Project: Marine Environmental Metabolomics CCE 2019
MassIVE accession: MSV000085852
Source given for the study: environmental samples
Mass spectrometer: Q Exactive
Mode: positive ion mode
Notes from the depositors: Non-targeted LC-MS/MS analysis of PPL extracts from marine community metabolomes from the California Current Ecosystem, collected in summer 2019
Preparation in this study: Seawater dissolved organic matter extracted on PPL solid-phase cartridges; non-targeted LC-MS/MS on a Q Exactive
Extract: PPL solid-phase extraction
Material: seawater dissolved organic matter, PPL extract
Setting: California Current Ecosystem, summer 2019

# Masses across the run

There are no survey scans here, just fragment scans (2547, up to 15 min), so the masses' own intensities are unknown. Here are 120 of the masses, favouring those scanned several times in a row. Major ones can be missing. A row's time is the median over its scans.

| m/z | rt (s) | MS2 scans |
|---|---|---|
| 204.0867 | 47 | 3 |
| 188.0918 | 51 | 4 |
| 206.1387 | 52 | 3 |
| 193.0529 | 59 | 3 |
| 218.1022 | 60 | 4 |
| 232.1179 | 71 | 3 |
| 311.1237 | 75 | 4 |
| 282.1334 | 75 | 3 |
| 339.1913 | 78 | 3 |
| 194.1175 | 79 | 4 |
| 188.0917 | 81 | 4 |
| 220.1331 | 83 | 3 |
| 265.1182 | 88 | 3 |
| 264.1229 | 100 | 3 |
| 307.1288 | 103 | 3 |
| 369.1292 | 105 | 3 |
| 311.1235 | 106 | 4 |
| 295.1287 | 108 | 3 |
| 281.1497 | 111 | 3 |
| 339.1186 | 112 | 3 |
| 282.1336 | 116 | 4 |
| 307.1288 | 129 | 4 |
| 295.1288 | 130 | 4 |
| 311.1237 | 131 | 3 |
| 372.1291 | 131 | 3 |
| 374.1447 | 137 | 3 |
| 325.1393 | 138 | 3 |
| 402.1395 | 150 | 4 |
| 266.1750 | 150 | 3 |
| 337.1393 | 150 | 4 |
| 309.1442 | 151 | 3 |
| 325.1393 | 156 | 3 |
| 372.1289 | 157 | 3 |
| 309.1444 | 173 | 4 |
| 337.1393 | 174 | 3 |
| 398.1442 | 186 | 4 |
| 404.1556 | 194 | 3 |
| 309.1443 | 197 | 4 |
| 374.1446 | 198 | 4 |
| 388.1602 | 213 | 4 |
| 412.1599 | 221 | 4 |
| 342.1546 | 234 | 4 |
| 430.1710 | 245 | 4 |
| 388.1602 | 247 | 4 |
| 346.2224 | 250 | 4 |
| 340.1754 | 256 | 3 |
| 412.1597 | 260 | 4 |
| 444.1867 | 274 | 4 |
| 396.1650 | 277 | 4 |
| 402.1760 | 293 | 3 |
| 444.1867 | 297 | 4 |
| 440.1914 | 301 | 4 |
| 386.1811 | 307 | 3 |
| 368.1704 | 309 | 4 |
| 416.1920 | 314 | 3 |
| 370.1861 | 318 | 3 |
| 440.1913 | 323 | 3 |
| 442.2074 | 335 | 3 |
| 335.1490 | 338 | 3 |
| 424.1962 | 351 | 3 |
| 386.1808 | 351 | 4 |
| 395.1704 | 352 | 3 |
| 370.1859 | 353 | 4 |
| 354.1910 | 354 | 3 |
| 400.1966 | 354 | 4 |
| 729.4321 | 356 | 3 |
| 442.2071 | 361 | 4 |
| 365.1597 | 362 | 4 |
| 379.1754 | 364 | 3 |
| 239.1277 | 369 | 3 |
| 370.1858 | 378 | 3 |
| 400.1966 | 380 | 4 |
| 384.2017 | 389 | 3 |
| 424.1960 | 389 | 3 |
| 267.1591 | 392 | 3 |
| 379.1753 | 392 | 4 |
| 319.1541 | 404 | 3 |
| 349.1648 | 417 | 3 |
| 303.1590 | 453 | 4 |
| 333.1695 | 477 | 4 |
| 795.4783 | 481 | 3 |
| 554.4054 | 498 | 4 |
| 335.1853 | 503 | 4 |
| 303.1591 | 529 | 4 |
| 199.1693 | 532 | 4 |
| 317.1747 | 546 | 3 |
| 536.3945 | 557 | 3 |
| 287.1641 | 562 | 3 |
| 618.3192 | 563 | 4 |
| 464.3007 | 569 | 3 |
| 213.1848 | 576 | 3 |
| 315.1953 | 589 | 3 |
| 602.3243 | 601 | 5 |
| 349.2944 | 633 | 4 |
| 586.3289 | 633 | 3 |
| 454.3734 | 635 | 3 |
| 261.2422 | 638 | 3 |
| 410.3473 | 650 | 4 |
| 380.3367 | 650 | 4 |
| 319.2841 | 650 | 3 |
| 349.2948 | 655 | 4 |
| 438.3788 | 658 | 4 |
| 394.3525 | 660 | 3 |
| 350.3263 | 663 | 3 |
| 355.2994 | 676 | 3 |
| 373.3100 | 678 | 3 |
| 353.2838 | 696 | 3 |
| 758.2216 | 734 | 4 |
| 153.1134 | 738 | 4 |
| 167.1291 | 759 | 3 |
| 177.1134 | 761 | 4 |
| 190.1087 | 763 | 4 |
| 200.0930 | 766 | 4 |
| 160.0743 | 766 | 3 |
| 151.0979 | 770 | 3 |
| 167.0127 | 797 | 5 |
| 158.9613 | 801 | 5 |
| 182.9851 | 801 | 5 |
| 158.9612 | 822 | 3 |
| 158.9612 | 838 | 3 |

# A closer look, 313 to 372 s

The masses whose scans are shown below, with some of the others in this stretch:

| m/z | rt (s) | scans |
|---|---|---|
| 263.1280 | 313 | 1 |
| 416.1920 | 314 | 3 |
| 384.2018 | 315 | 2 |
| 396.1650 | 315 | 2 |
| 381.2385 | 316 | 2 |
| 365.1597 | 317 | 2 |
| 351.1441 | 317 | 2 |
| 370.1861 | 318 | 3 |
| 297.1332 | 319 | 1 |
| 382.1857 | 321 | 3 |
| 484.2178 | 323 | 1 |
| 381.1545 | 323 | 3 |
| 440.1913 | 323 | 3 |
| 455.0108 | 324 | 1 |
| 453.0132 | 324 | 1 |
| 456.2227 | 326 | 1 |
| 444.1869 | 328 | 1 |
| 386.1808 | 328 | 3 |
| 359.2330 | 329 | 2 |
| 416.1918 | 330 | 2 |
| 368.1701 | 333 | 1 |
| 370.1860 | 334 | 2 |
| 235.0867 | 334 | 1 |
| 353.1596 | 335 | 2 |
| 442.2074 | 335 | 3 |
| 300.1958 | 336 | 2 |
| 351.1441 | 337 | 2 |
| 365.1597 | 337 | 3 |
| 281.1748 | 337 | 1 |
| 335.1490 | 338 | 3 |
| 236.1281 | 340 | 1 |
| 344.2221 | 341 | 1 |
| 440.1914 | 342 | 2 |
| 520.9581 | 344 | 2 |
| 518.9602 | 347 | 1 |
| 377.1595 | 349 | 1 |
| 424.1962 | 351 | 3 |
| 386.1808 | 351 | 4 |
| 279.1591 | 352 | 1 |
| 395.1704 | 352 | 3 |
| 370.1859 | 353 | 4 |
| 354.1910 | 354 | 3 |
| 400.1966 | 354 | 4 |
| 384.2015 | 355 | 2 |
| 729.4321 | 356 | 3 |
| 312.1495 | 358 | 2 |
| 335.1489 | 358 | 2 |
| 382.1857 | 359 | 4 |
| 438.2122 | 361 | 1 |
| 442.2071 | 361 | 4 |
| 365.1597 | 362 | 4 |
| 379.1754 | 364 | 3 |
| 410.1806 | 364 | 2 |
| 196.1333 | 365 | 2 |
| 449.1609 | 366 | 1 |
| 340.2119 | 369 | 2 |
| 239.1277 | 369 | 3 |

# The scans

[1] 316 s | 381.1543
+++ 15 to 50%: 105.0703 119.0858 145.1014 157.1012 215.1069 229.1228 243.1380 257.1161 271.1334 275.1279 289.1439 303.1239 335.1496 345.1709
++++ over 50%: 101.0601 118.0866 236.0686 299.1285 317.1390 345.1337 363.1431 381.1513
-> Mass differences fit 2 H2O to 345.1337, CH2O2 to 335.1496, CH2O2 + H2O to 317.1390. Low-mass fragments fit 157.1012 C12H13+, 119.0858 C9H11+, 118.0866 C5H12NO2+, 105.0703 C8H9+, 101.0601 C5H9O2+.

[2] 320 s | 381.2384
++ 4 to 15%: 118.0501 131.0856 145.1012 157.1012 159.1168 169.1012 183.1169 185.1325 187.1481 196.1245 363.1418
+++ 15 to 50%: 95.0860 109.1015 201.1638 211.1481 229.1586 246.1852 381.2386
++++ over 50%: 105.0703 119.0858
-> Ranked ion formulas (unconfirmed): C20H33N2O5+ 0.78. The first would be C20H32N2O5 as [M+H]+. If C20H33N2O5+: fragment formulas: 246.1852 C16H24NO+, 229.1586 C16H21O+, 201.1638 C15H21+, 187.1481 C14H19+, 185.1325 C14H17+, 183.1169 C14H15+, 169.1012 C13H13+, 159.1168 C12H15+, 157.1012 C12H13+, 131.0856 C10H11+, 119.0858 C9H11+, 118.0501 C4H8NO3+, 109.1015 C8H13+, 105.0703 C8H9+, 95.0860 C7H11+.

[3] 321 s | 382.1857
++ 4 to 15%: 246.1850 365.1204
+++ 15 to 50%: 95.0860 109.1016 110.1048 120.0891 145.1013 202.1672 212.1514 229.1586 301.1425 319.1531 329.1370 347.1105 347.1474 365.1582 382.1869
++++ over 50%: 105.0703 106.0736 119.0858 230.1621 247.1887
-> The ion is C19H28NO7+. This scan alone may not settle the call.

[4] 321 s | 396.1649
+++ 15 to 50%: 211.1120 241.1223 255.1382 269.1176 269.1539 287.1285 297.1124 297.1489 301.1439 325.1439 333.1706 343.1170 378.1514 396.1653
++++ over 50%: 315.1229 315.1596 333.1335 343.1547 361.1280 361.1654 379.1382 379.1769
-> Likely formula C19H22O8 ([M+NH4]+, ion C19H26NO8+).
Peak assignments:
- m/z 396.1653 C19H26NO8+ (precursor)
- m/z 361.1280 C19H21O7+ (H2O + NH3 lost)
- m/z 333.1335 C18H21O6+ (CH5NO2 lost)
- m/z 315.1229 C18H19O5+
- m/z 301.1439 C18H21O4+ (CH5NO4 lost)
- m/z 297.1124 C18H17O4+
- m/z 287.1285 C17H19O4+
- m/z 269.1539 C18H21O2+
- m/z 269.1176 C17H17O3+
- m/z 255.1382 C17H19O2+
- m/z 241.1223 C16H17O2+
- m/z 211.1120 C15H15O+

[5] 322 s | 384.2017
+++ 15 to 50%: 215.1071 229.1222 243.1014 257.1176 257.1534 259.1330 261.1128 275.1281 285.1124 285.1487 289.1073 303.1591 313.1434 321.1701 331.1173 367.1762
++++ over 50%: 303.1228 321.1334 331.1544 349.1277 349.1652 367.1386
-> Likely formula C19H26O7 ([M+NH4]+, ion C19H30NO7+).
Peak assignments:
- m/z 367.1762 C19H27O7+ (NH3 lost)
- m/z 349.1652 C19H25O6+ (H2O + NH3 lost)
- m/z 331.1544 C19H23O5+ (2 H2O + NH3 lost)
- m/z 321.1701 C18H25O5+ (CH5NO2 lost)
- m/z 321.1334 C17H21O6+
- m/z 313.1434 C19H21O4+
- m/z 303.1591 C18H23O4+
- m/z 303.1228 C17H19O5+
- m/z 289.1073 C16H17O5+
- m/z 285.1487 C18H21O3+
- m/z 285.1124 C17H17O4+
- m/z 275.1281 C16H19O4+
- m/z 259.1330 C16H19O3+
- m/z 257.1534 C17H21O2+
- m/z 257.1176 C16H17O3+

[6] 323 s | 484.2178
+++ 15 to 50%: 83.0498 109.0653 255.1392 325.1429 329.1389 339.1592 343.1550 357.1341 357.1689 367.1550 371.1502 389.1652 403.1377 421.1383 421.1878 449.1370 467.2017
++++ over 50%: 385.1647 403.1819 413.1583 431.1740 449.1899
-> Likely formula C23H30O10 ([M+NH4]+, ion C23H34NO10+).

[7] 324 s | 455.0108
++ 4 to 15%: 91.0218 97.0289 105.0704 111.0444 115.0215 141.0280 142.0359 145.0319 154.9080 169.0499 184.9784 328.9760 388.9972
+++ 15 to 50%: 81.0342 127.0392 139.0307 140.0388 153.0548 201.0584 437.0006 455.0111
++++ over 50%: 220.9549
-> Mass differences fit H2O to 437.0006. Low-mass fragments fit 169.0499 C8H9O4+, 153.0548 C8H9O3+, 127.0392 C6H7O3+, 111.0444 C6H7O2+, 105.0704 C8H9+, 97.0289 C5H5O2+, 81.0342 C5H5O+.

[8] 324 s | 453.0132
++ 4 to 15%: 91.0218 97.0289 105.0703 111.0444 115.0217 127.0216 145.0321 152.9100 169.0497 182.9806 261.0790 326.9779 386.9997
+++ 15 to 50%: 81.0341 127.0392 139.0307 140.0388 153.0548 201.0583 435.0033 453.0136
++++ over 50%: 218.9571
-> Mass differences fit H2O to 435.0033. Low-mass fragments fit 153.0548 C8H9O3+, 127.0392 C6H7O3+, 111.0444 C6H7O2+, 105.0703 C8H9+, 97.0289 C5H5O2+, 81.0341 C5H5O+.

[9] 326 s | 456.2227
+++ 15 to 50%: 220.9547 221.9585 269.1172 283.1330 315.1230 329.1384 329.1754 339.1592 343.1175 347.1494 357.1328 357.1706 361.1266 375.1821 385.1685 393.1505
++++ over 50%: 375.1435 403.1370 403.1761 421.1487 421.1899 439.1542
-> Likely formula C22H30O9 ([M+NH4]+, ion C22H34NO9+).

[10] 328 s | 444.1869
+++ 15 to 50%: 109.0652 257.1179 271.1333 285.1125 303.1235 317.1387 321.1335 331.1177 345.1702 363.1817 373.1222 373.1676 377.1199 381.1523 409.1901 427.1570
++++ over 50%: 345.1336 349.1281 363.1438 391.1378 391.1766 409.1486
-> Likely formula C20H26O10 ([M+NH4]+, ion C20H30NO10+).
Peak assignments:
- m/z 363.1438 C19H23O7+
- m/z 349.1281 C18H21O7+
- m/z 345.1336 C19H21O6+
- m/z 331.1177 C18H19O6+
- m/z 321.1335 C17H21O6+
- m/z 317.1387 C18H21O5+
- m/z 303.1235 C17H19O5+
- m/z 285.1125 C17H17O4+
- m/z 271.1333 C17H19O3+
- m/z 109.0652 C7H9O+

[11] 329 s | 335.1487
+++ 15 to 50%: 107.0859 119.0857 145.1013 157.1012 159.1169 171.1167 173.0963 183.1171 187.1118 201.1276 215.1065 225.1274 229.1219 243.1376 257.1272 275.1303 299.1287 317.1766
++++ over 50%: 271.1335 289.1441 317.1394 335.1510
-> Likely formula C18H22O6 ([M+H]+, ion C18H23O6+).
Peak assignments:
- m/z 335.1510 C18H23O6+ (precursor)
- m/z 317.1394 C18H21O5+ (H2O lost)
- m/z 299.1287 C18H19O4+ (2 H2O lost)
- m/z 289.1441 C17H21O4+ (CH2O2 lost)
- m/z 271.1335 C17H19O3+ (CH2O2 + H2O lost)
- m/z 225.1274 C16H17O+
- m/z 215.1065 C14H15O2+
- m/z 201.1276 C14H17O+
- m/z 187.1118 C13H15O+
- m/z 183.1171 C14H15+
- m/z 173.0963 C12H13O+
- m/z 171.1167 C13H15+
- m/z 159.1169 C12H15+
- m/z 157.1012 C12H13+
- m/z 119.0857 C9H11+
- m/z 107.0859 C8H11+

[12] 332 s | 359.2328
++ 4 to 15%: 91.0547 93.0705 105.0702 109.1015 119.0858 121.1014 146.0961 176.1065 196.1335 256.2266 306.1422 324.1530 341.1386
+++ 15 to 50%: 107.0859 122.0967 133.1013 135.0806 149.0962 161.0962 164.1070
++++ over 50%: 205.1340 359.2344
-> Likely formula C21H30N2O3 ([M+H]+, ion C21H31N2O3+).
Peak assignments:
- m/z 359.2344 C21H31N2O3+ (precursor)
- m/z 205.1340 C12H17N2O+
- m/z 196.1335 C11H18NO2+
- m/z 176.1065 C11H14NO+
- m/z 164.1070 C10H14NO+
- m/z 161.0962 C11H13O+
- m/z 149.0962 C10H13O+
- m/z 146.0961 C10H12N+
- m/z 135.0806 C9H11O+
- m/z 122.0967 C8H12N+
- m/z 119.0858 C9H11+
- m/z 109.1015 C8H13+
- m/z 107.0859 C8H11+
- m/z 105.0702 C8H9+
- m/z 93.0705 C7H9+
- m/z 91.0547 C7H7+

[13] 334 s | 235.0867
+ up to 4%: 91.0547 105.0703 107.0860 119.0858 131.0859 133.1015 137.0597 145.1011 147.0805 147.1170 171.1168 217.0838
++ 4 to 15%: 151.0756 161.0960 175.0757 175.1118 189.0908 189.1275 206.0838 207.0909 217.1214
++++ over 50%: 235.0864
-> Likely formula C15H10N2O ([M+H]+, ion C15H11N2O+).

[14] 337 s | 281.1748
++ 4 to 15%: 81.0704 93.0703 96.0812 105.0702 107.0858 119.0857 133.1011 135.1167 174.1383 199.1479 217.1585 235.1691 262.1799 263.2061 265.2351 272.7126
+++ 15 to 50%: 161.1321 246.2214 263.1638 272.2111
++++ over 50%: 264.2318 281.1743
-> Likely formula C16H24O4 ([M+H]+, ion C16H25O4+). Much of the strong signal is not assigned to this ion.

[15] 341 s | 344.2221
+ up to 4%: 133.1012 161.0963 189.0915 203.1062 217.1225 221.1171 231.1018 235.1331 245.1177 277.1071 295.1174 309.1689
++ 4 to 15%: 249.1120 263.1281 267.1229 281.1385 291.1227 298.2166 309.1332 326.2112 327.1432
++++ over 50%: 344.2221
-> Likely formula C21H29NO3 ([M+H]+, ion C21H30NO3+).
Peak assignments:
- m/z 344.2221 C21H30NO3+ (precursor)
- m/z 326.2112 C21H28NO2+ (H2O lost)
- m/z 298.2166 C20H28NO+ (CH2O2 lost)
- m/z 245.1177 C15H17O3+ (C6H13N lost)
- m/z 235.1331 C14H19O3+
- m/z 231.1018 C14H15O3+
- m/z 221.1171 C13H17O3+
- m/z 217.1225 C14H17O2+
- m/z 203.1062 C13H15O2+
- m/z 189.0915 C12H13O2+
- m/z 161.0963 C11H13O+

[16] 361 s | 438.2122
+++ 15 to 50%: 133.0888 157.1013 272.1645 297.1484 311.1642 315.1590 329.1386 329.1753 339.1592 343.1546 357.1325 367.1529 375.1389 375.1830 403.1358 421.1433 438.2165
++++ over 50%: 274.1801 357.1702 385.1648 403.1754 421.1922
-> The ion is C22H32NO8+.
Peak assignments:
- m/z 438.2165 C22H32NO8+ (precursor)
- m/z 403.1754 C22H27O7+ (H2O + NH3 lost)
- m/z 385.1648 C22H25O6+ (2 H2O + NH3 lost)
- m/z 357.1702 C21H25O5+
- m/z 343.1546 C20H23O5+
- m/z 339.1592 C21H23O4+
- m/z 329.1753 C20H25O4+
- m/z 329.1386 C19H21O5+
- m/z 315.1590 C19H23O4+
- m/z 311.1642 C20H23O3+
- m/z 297.1484 C19H21O3+
- m/z 274.1801 C17H24NO2+
- m/z 272.1645 C17H22NO2+
- m/z 157.1013 C12H13+

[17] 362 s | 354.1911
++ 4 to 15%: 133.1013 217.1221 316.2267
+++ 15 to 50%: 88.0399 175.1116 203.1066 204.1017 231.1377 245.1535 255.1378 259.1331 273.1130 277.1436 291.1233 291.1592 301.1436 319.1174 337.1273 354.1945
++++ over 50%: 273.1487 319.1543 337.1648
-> The ion is C18H28NO6+.
Peak assignments:
- m/z 354.1945 C18H28NO6+ (precursor)
- m/z 337.1648 C18H25O6+ (NH3 lost)
- m/z 319.1543 C18H23O5+ (H2O + NH3 lost)
- m/z 301.1436 C18H21O4+ (2 H2O + NH3 lost)
- m/z 291.1592 C17H23O4+ (CH5NO2 lost)
- m/z 291.1233 C16H19O5+
- m/z 277.1436 C16H21O4+ (C2H7NO2 lost)
- m/z 273.1487 C17H21O3+
- m/z 273.1130 C16H17O4+
- m/z 259.1331 C16H19O3+
- m/z 255.1378 C17H19O2+
- m/z 245.1535 C16H21O2+
- m/z 231.1377 C15H19O2+
- m/z 217.1221 C14H17O2+
- m/z 204.1017 C12H14NO2+
- m/z 203.1066 C13H15O2+
- m/z 175.1116 C12H15O+

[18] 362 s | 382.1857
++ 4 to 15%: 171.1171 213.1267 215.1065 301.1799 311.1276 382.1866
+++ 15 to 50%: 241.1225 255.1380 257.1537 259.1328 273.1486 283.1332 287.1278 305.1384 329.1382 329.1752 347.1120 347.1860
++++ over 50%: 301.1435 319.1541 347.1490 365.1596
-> Likely formula C19H24O7 ([M+NH4]+, ion C19H28NO7+).
Peak assignments:
- m/z 382.1866 C19H28NO7+ (precursor)
- m/z 365.1596 C19H25O7+ (NH3 lost)
- m/z 347.1490 C19H23O6+ (H2O + NH3 lost)
- m/z 329.1382 C19H21O5+ (2 H2O + NH3 lost)
- m/z 319.1541 C18H23O5+ (CH5NO2 lost)
- m/z 311.1276 C19H19O4+
- m/z 305.1384 C17H21O5+ (C2H7NO2 lost)
- m/z 301.1435 C18H21O4+
- m/z 287.1278 C17H19O4+
- m/z 283.1332 C18H19O3+
- m/z 273.1486 C17H21O3+
- m/z 259.1328 C16H19O3+
- m/z 257.1537 C17H21O2+
- m/z 255.1380 C17H19O2+
- m/z 241.1225 C16H17O2+
- m/z 215.1065 C14H15O2+
- m/z 171.1171 C13H15+

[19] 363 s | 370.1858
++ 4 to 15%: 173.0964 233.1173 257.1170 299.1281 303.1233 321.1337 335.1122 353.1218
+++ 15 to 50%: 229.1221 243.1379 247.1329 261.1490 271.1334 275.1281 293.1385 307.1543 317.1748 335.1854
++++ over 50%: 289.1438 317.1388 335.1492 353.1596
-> Likely formula C18H24O7 ([M+NH4]+, ion C18H28NO7+).
Peak assignments:
- m/z 353.1596 C18H25O7+ (NH3 lost)
- m/z 335.1492 C18H23O6+ (H2O + NH3 lost)
- m/z 321.1337 C17H21O6+
- m/z 317.1388 C18H21O5+ (2 H2O + NH3 lost)
- m/z 307.1543 C17H23O5+ (CH5NO2 lost)
- m/z 303.1233 C17H19O5+
- m/z 299.1281 C18H19O4+
- m/z 293.1385 C16H21O5+ (C2H7NO2 lost)
- m/z 289.1438 C17H21O4+
- m/z 275.1281 C16H19O4+
- m/z 271.1334 C17H19O3+
- m/z 261.1490 C16H21O3+
- m/z 257.1170 C16H17O3+
- m/z 247.1329 C15H19O3+
- m/z 243.1379 C16H19O2+
- m/z 233.1173 C14H17O3+
- m/z 229.1221 C15H17O2+
- m/z 173.0964 C12H13O+

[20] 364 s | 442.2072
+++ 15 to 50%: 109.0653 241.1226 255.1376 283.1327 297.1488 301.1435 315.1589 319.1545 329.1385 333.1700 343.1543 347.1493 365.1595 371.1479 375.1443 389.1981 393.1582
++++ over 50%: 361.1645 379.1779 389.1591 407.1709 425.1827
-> The ion is C21H32NO9+.
Peak assignments:
- m/z 425.1827 C21H29O9+ (NH3 lost)
- m/z 407.1709 C21H27O8+ (H2O + NH3 lost)
- m/z 389.1591 C21H25O7+ (2 H2O + NH3 lost)
- m/z 375.1443 C20H23O7+
- m/z 365.1595 C19H25O7+ (C2H7NO2 lost)
- m/z 361.1645 C20H25O6+
- m/z 347.1493 C19H23O6+
- m/z 343.1543 C20H23O5+
- m/z 333.1700 C19H25O5+
- m/z 329.1385 C19H21O5+
- m/z 319.1545 C18H23O5+
- m/z 315.1589 C19H23O4+
- m/z 301.1435 C18H21O4+
- m/z 297.1488 C19H21O3+
- m/z 283.1327 C18H19O3+
- m/z 241.1226 C16H17O2+
- m/z 109.0653 C7H9O+

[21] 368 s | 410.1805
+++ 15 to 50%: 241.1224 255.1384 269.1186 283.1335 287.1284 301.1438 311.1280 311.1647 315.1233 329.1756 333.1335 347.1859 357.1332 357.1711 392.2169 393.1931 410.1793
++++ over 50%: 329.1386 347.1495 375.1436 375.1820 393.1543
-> Likely formula C20H24O8 ([M+NH4]+, ion C20H28NO8+).
Peak assignments:
- m/z 410.1793 C20H28NO8+ (precursor)
- m/z 393.1543 C20H25O8+ (NH3 lost)
- m/z 375.1436 C20H23O7+ (H2O + NH3 lost)
- m/z 357.1332 C20H21O6+ (2 H2O + NH3 lost)
- m/z 347.1495 C19H23O6+ (CH5NO2 lost)
- m/z 333.1335 C18H21O6+ (C2H7NO2 lost)
- m/z 329.1386 C19H21O5+
- m/z 315.1233 C18H19O5+
- m/z 311.1280 C19H19O4+
- m/z 301.1438 C18H21O4+
- m/z 287.1284 C17H19O4+
- m/z 283.1335 C18H19O3+
- m/z 269.1186 C17H17O3+
- m/z 255.1384 C17H19O2+
- m/z 241.1224 C16H17O2+

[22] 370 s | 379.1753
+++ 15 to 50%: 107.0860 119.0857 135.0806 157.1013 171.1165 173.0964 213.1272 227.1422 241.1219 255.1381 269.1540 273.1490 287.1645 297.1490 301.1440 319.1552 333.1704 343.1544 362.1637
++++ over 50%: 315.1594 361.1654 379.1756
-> The ion is C20H27O7+.
Peak assignments:
- m/z 379.1756 C20H27O7+ (precursor)
- m/z 361.1654 C20H25O6+ (H2O lost)
- m/z 343.1544 C20H23O5+ (2 H2O lost)
- m/z 333.1704 C19H25O5+ (CH2O2 lost)
- m/z 319.1552 C18H23O5+ (C2H4O2 lost)
- m/z 315.1594 C19H23O4+ (CH2O2 + H2O lost)
- m/z 301.1440 C18H21O4+ (C2H6O3 lost)
- m/z 297.1490 C19H21O3+
- m/z 287.1645 C18H23O3+ (C2H4O4 lost)
- m/z 273.1490 C17H21O3+
- m/z 269.1540 C18H21O2+
- m/z 255.1381 C17H19O2+
- m/z 213.1272 C15H17O+
- m/z 173.0964 C12H13O+
- m/z 171.1165 C13H15+
- m/z 157.1013 C12H13+
- m/z 135.0806 C9H11O+
- m/z 119.0857 C9H11+
- m/z 107.0860 C8H11+

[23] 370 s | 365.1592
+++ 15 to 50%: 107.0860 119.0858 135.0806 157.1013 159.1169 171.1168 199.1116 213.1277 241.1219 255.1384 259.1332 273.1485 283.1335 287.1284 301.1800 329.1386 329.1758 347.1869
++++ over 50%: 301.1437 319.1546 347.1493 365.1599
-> The ion is C19H25O7+.
Peak assignments:
- m/z 365.1599 C19H25O7+ (precursor)
- m/z 347.1493 C19H23O6+ (H2O lost)
- m/z 329.1386 C19H21O5+ (2 H2O lost)
- m/z 319.1546 C18H23O5+ (CH2O2 lost)
- m/z 301.1437 C18H21O4+ (CH2O2 + H2O lost)
- m/z 287.1284 C17H19O4+ (C2H6O3 lost)
- m/z 283.1335 C18H19O3+
- m/z 273.1485 C17H21O3+ (C2H4O4 lost)
- m/z 259.1332 C16H19O3+
- m/z 255.1384 C17H19O2+
- m/z 213.1277 C15H17O+
- m/z 199.1116 C14H15O+
- m/z 171.1168 C13H15+
- m/z 159.1169 C12H15+
- m/z 157.1013 C12H13+
- m/z 135.0806 C9H11O+
- m/z 119.0858 C9H11+
- m/z 107.0860 C8H11+

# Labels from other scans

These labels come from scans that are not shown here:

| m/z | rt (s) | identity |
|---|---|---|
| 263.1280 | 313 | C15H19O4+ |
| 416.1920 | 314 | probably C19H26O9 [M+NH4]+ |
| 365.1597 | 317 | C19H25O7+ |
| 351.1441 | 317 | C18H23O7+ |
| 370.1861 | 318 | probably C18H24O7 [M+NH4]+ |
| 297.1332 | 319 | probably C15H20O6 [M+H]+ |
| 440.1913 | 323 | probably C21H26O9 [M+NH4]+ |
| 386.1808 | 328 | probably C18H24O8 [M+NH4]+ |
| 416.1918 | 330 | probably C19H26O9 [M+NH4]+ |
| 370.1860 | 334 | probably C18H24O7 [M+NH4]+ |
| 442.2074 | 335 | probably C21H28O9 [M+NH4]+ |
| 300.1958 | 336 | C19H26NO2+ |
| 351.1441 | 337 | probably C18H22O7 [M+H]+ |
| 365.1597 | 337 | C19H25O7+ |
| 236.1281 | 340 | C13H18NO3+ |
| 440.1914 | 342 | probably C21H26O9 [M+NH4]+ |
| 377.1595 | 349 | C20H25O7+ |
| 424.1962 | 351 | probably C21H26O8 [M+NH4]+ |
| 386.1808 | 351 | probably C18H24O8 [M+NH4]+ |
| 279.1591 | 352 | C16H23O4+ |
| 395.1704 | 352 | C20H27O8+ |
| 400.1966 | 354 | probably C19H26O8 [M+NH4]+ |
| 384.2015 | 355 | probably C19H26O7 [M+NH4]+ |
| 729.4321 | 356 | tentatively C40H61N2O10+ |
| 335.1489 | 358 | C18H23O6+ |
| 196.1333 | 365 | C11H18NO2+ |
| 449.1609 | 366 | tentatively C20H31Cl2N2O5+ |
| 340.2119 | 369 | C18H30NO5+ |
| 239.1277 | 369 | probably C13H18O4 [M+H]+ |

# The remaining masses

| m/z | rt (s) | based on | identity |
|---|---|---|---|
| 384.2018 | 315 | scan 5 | probably C19H26O7 [M+NH4]+ |
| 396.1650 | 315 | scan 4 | probably C19H22O8 [M+NH4]+ |
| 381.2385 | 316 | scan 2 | unlabelled |
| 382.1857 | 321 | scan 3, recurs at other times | probably C19H28NO7+ (perhaps background, or a peak's tail) |
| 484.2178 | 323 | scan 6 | probably C23H30O10 [M+NH4]+ |
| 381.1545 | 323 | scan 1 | unlabelled |
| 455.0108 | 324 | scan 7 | unlabelled |
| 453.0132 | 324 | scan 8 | unlabelled |
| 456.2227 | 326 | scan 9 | probably C22H30O9 [M+NH4]+ |
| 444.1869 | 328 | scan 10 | probably C20H26O10 [M+NH4]+ |
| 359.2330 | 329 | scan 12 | probably C21H30N2O3 [M+H]+ |
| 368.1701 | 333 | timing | probably [M+NH4]+ of the molecule that gives 351.1441 (C18H22O7) |
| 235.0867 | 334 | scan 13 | probably C15H10N2O [M+H]+ |
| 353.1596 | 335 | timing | probably [M+H]+ of the molecule that gives 370.1860 (C18H24O7) |
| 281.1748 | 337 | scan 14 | probably C16H24O4 [M+H]+ (the spectrum may be mixed) |
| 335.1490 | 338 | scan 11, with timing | probably [M+H-H2O]+ of the molecule that gives 370.1860 (C18H24O7) |
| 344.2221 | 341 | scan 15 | probably C21H29NO3 [M+H]+ |
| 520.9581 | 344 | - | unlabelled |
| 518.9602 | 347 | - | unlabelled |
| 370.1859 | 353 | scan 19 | probably C18H24O7 [M+NH4]+ |
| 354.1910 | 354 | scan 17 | C18H28NO6+ |
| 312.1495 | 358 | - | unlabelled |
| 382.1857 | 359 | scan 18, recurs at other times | probably C19H24O7 [M+NH4]+ (perhaps background, or a peak's tail) |
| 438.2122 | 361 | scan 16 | C22H32NO8+ |
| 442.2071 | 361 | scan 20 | C21H32NO9+ |
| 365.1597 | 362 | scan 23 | C19H25O7+ |
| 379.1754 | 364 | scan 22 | C20H27O7+ |
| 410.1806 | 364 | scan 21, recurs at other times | probably C20H24O8 [M+NH4]+ (perhaps background, or a peak's tail) |

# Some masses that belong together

- At 334 s, 3 masses probably come from one molecule, C18H24O7: 370.1860 [M+NH4]+, 353.1596 [M+H]+ and 335.1490 [M+H-H2O]+.
- At 337 s, 2 masses probably come from one molecule, C18H22O7: 351.1441 [M+H]+ and 368.1701 [M+NH4]+.